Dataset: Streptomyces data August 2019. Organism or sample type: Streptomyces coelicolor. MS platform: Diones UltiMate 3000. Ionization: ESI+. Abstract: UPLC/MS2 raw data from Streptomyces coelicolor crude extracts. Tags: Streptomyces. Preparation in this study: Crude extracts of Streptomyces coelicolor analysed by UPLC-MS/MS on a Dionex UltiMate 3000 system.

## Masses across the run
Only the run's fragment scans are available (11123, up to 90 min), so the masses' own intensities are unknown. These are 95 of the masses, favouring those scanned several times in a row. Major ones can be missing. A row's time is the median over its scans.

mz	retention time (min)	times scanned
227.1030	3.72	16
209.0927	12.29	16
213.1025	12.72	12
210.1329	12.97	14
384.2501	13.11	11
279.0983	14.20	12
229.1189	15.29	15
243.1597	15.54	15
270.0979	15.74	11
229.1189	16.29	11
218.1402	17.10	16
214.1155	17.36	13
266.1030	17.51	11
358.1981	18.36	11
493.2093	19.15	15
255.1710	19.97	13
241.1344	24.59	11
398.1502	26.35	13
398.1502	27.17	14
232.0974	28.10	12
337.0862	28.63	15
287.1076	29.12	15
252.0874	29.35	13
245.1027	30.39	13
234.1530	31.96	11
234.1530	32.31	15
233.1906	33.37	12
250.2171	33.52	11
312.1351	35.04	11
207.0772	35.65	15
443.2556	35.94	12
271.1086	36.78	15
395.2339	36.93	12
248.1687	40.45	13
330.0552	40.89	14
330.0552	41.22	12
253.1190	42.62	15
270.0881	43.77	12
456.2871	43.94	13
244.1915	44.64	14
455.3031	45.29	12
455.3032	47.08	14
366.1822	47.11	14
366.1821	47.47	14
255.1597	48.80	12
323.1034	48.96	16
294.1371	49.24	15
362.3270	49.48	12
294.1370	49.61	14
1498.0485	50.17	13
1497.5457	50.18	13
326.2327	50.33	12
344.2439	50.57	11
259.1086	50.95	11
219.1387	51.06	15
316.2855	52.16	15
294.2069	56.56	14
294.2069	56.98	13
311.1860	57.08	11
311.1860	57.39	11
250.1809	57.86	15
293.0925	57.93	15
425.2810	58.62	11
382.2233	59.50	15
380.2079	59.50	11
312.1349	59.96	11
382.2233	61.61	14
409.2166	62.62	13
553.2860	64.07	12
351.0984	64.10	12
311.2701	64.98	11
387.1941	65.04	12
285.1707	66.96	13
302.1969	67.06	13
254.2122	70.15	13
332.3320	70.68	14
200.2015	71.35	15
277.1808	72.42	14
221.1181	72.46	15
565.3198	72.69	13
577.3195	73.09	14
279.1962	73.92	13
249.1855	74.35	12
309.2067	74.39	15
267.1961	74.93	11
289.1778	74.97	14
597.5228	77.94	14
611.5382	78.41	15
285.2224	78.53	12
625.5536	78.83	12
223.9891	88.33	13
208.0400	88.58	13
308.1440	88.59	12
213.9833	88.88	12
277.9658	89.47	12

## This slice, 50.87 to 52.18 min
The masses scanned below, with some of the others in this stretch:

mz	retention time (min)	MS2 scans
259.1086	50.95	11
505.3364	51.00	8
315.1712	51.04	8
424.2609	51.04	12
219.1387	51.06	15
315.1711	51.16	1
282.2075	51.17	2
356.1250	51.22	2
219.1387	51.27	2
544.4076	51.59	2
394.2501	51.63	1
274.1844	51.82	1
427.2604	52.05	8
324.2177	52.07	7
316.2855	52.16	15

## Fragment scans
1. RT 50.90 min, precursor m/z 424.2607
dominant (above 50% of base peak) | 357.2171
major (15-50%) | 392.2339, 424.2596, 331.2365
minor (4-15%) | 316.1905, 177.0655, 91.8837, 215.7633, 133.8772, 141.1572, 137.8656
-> Ion formula probably C25H34N3O3+. (p = 0.82).
Annotated peaks: 177.0655: C9H9N2O2+; 316.1905: C19H26NO3+ loss of C6H8N2; 357.2171: C21H29N2O3+ loss of C4H5N; 392.2339: C24H30N3O2+ loss of CH4O; 424.2596: C25H34N3O3+ precursor

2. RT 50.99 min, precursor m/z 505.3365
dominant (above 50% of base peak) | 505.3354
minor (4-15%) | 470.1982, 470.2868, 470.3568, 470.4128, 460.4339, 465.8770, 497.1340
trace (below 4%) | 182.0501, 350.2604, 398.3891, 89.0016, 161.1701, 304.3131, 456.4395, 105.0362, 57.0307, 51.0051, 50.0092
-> Composition C24H50NaO9+; not identified further. This ion alone may not settle the call.

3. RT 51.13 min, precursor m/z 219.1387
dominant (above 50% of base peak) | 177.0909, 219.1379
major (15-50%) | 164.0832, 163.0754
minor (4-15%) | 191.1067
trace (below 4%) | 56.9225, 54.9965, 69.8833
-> Composition C14H19O2+; not identified further. (p = 0.99).
Annotated peaks: 163.0754: C10H11O2+ loss of C4H8; 164.0832: C10H12O2+•; 177.0909: C11H13O2+ loss of C3H6; 191.1067: C12H15O2+ loss of C2H4; 219.1379: C14H19O2+ precursor

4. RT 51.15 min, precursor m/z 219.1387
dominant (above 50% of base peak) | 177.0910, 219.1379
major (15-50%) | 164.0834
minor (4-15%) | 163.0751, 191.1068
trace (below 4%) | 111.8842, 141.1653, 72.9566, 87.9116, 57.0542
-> Composition C14H19O2+; not identified further. (p = 0.99).
Annotated peaks: 163.0751: C10H11O2+ loss of C4H8; 164.0834: C10H12O2+•; 177.0910: C11H13O2+ loss of C3H6; 191.1068: C12H15O2+ loss of C2H4; 219.1379: C14H19O2+ precursor

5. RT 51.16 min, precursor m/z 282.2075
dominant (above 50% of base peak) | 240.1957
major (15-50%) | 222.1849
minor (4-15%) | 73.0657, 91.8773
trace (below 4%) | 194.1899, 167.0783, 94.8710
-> Ion formula probably C16H28NO3+. (p = 0.88).
Annotated peaks: 73.0657: C4H9O+; 222.1849: C14H24NO+ loss of C2H4O2; 240.1957: C14H26NO2+ loss of C2H2O

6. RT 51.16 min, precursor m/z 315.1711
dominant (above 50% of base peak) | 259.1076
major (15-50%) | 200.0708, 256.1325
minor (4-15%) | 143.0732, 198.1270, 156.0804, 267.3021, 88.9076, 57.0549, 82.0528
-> C18H23N2O3+; most likely C18H22N2O3 as [M+H]+. No structure assigned. (p = 0.98).
Annotated peaks: 143.0732: C10H9N+•; 156.0804: C11H10N+ loss of C7H13NO3; 198.1270: C14H16N+ loss of C4H7NO3; 200.0708: C12H10NO2+ loss of C6H13NO; 259.1076: C14H15N2O3+ loss of C4H8
Ranked candidates for C18H22N2O3 [M+H]+: CC(=O)NC(Cc1c[nH]c2c(CC=C(C)C)cccc12)C(=O)O (in silico), p=0.06; CC(=O)NC(Cc1c[nH]c2cc(CC=C(C)C)ccc12)C(=O)O, p=0.05; something else, p=0.89

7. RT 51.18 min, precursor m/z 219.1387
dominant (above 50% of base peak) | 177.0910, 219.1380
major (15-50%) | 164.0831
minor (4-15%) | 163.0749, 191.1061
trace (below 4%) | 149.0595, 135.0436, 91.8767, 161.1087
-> Composition C14H19O2+; not identified further. (p = 0.99).
Annotated peaks: 163.0749: C10H11O2+ loss of C4H8; 164.0831: C10H12O2+•; 177.0910: C11H13O2+ loss of C3H6; 191.1061: C12H15O2+ loss of C2H4; 219.1380: C14H19O2+ precursor
Ranked candidates for C14H18O2 [M+H]+: 2,2,7,7-tetramethyl-3,6-dihydrofuro[3,2-g][1]benzofuran, CC1(C)Cc2ccc3c(c2O1)OC(C)(C)C3, p=0.24; 2,2-dimethyl-7-(2-methylprop-2-enoxy)-3H-1-benzofuran, C=C(C)COc1cccc2c1OC(C)(C)C2, p=0.17; something else, p=0.59

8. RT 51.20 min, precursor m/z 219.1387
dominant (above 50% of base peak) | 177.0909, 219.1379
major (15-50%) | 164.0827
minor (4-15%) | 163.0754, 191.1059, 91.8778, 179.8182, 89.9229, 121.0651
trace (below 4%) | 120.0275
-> Composition C14H19O2+; not identified further. (p = 0.99).
Annotated peaks: 121.0651: C8H9O+ loss of C6H10O; 163.0754: C10H11O2+ loss of C4H8; 164.0827: C10H12O2+•; 177.0909: C11H13O2+ loss of C3H6; 191.1059: C12H15O2+ loss of C2H4; 219.1379: C14H19O2+ precursor
Ranked candidates for C14H18O2 [M+H]+: 2,2,7,7-tetramethyl-3,6-dihydrofuro[3,2-g][1]benzofuran, CC1(C)Cc2ccc3c(c2O1)OC(C)(C)C3, p=0.24; 2,2-dimethyl-7-(2-methylprop-2-enoxy)-3H-1-benzofuran, C=C(C)COc1cccc2c1OC(C)(C)C2, p=0.17; something else, p=0.59

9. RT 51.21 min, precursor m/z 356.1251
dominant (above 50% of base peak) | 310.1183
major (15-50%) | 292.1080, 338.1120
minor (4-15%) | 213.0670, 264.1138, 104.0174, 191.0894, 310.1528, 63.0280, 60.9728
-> C18H18N3O5+; most likely C18H17N3O5 as [M+H]+. No structure assigned. (p = 0.97).
Annotated peaks: 213.0670: C12H9N2O2+ loss of C6H9NO3; 264.1138: C16H14N3O+ loss of C2H4O4; 292.1080: C17H14N3O2+ loss of CH2O2 + H2O; 310.1183: C17H16N3O3+ loss of CH2O2

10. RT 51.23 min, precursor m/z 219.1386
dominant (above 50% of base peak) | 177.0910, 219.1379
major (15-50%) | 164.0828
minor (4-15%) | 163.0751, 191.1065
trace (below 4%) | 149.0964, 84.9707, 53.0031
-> Composition C14H19O2+; not identified further. (p = 0.99).
Annotated peaks: 163.0751: C10H11O2+ loss of C4H8; 164.0828: C10H12O2+•; 177.0910: C11H13O2+ loss of C3H6; 191.1065: C12H15O2+ loss of C2H4; 219.1379: C14H19O2+ precursor
Ranked candidates for C14H18O2 [M+H]+: 2,2,7,7-tetramethyl-3,6-dihydrofuro[3,2-g][1]benzofuran, CC1(C)Cc2ccc3c(c2O1)OC(C)(C)C3, p=0.24; 2,2-dimethyl-7-(2-methylprop-2-enoxy)-3H-1-benzofuran, C=C(C)COc1cccc2c1OC(C)(C)C2, p=0.17; something else, p=0.59

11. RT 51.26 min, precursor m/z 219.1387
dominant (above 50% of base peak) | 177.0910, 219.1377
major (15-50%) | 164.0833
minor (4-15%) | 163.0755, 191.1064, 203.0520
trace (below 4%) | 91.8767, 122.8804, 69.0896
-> Composition C14H19O2+; not identified further. (p = 0.99).
Annotated peaks: 163.0755: C10H11O2+ loss of C4H8; 164.0833: C10H12O2+•; 177.0910: C11H13O2+ loss of C3H6; 191.1064: C12H15O2+ loss of C2H4; 219.1377: C14H19O2+ precursor

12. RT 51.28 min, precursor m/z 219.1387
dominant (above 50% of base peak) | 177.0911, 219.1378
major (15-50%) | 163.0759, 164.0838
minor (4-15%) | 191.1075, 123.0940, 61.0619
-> Composition C14H19O2+; not identified further. (p = 0.99).
Annotated peaks: 163.0759: C10H11O2+ loss of C4H8; 164.0838: C10H12O2+•; 177.0911: C11H13O2+ loss of C3H6; 191.1075: C12H15O2+ loss of C2H4; 219.1378: C14H19O2+ precursor
Ranked candidates for C14H18O2 [M+H]+: 2,2,7,7-tetramethyl-3,6-dihydrofuro[3,2-g][1]benzofuran, CC1(C)Cc2ccc3c(c2O1)OC(C)(C)C3, p=0.24; 2,2-dimethyl-7-(2-methylprop-2-enoxy)-3H-1-benzofuran, C=C(C)COc1cccc2c1OC(C)(C)C2, p=0.17; something else, p=0.59

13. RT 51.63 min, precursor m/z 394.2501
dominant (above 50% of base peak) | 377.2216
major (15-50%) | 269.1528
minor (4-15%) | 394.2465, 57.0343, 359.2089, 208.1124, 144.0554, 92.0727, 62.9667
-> Ion formula probably C24H32N3O2+. This scan alone may not settle the call. (p = 0.86).
Annotated peaks: 57.0343: C3H5O+; 144.0554: C8H6N3+; 208.1124: C15H14N+ loss of C9H18N2O2; 269.1528: C16H19N3O+•; 377.2216: C24H29N2O2+ loss of NH3; 394.2465: C24H32N3O2+ precursor

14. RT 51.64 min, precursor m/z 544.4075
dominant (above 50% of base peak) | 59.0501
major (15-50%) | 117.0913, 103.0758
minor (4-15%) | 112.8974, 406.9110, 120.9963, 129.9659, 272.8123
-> Small ions: 117.0913 C6H13O2+, 103.0758 C5H11O2+. No confident formula. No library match.

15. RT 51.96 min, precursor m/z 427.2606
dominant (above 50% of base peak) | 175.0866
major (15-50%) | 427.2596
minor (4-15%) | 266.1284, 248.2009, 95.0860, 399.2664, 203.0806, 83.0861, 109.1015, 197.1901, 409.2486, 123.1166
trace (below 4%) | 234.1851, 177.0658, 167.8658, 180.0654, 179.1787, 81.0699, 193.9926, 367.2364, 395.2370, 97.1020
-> Composition C25H35N2O4+; not identified further. This scan alone may not settle the call. (p = 0.96).
Annotated peaks: 83.0861: C6H11+; 95.0860: C7H11+; 109.1015: C8H13+; 123.1166: C9H15+; 175.0866: C10H11N2O+; 197.1901: C13H25O+; 248.2009: C16H26NO+ loss of C9H9NO3; 409.2486: C25H33N2O3+ loss of H2O; 427.2596: C25H35N2O4+ precursor
Ranked candidates for C25H34N2O4 [M+H]+: CCCCCCCCCCCC1=C(O)C(=O)C=C(Nc2ccc(NC(C)=O)cc2)C1=O, p=0.11; something else, p=0.89

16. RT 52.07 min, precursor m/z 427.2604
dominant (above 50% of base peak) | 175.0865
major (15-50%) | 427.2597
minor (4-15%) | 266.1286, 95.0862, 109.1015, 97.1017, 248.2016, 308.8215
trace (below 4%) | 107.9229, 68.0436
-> Composition C25H35N2O4+; not identified further. (p = 0.98).
Annotated peaks: 95.0862: C7H11+; 97.1017: C7H13+; 109.1015: C8H13+; 175.0865: C10H11N2O+; 248.2016: C16H26NO+ loss of C9H9NO3; 427.2597: C25H35N2O4+ precursor

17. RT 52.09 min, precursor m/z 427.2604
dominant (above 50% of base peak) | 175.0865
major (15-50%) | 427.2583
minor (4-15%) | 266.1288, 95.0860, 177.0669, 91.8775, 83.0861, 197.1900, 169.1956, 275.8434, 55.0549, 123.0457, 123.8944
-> Composition C25H35N2O4+; not identified further. This scan alone may not settle the call. (p = 0.96).
Annotated peaks: 55.0549: C4H7+; 83.0861: C6H11+; 95.0860: C7H11+; 169.1956: C12H25+; 175.0865: C10H11N2O+; 177.0669: C9H9N2O2+; 197.1900: C13H25O+; 427.2583: C25H35N2O4+ precursor
Ranked candidates for C25H34N2O4 [M+H]+: CCCCCCCCCCCC1=C(O)C(=O)C=C(Nc2ccc(NC(C)=O)cc2)C1=O, p=0.11; something else, p=0.89

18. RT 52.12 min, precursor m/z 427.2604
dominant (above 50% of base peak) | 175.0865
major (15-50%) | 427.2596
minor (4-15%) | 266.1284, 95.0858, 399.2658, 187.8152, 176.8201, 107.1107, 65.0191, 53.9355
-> Composition C25H35N2O4+; not identified further. (p = 0.98).
Annotated peaks: 95.0858: C7H11+; 175.0865: C10H11N2O+; 399.2658: C24H35N2O3+ loss of CO; 427.2596: C25H35N2O4+ precursor

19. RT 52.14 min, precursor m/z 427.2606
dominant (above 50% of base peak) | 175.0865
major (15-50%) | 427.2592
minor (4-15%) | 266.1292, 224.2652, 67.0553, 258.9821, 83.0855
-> Ion formula probably C25H35N2O4+. (p = 0.51).
Annotated peaks: 67.0553: C5H7+; 83.0855: C6H11+; 175.0865: C10H11N2O+; 427.2592: C25H35N2O4+ precursor
Ranked candidates for C25H34N2O4 [M+H]+: CCCCCCCCCCCC1=C(O)C(=O)C=C(Nc2ccc(NC(C)=O)cc2)C1=O, p=0.20; CC=CCOc1cc(C)c(OCCCCCCOc2ccc(C=NOC)nc2)c(C)c1, p=0.04; something else, p=0.76

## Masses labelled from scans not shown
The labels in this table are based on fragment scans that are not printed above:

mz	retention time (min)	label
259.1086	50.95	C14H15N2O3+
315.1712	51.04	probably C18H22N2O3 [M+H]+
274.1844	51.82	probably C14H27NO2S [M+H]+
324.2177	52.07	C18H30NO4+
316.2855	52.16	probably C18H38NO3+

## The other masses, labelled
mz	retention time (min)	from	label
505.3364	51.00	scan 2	probably C24H50NaO9+
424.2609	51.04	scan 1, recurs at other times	tentatively C25H34N3O3+ (perhaps background, or a peak's tail)
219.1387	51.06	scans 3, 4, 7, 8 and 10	C14H19O2+
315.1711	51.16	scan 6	probably C18H22N2O3 [M+H]+
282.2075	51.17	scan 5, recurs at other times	tentatively C16H28NO3+ (perhaps background, or a peak's tail)
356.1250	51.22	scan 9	probably C18H17N3O5 [M+H]+
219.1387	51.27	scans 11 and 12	C14H19O2+
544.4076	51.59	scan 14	unassigned
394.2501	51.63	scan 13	tentatively C24H32N3O2+
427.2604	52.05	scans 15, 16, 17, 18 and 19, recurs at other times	probably C25H35N2O4+ (perhaps background, or a peak's tail)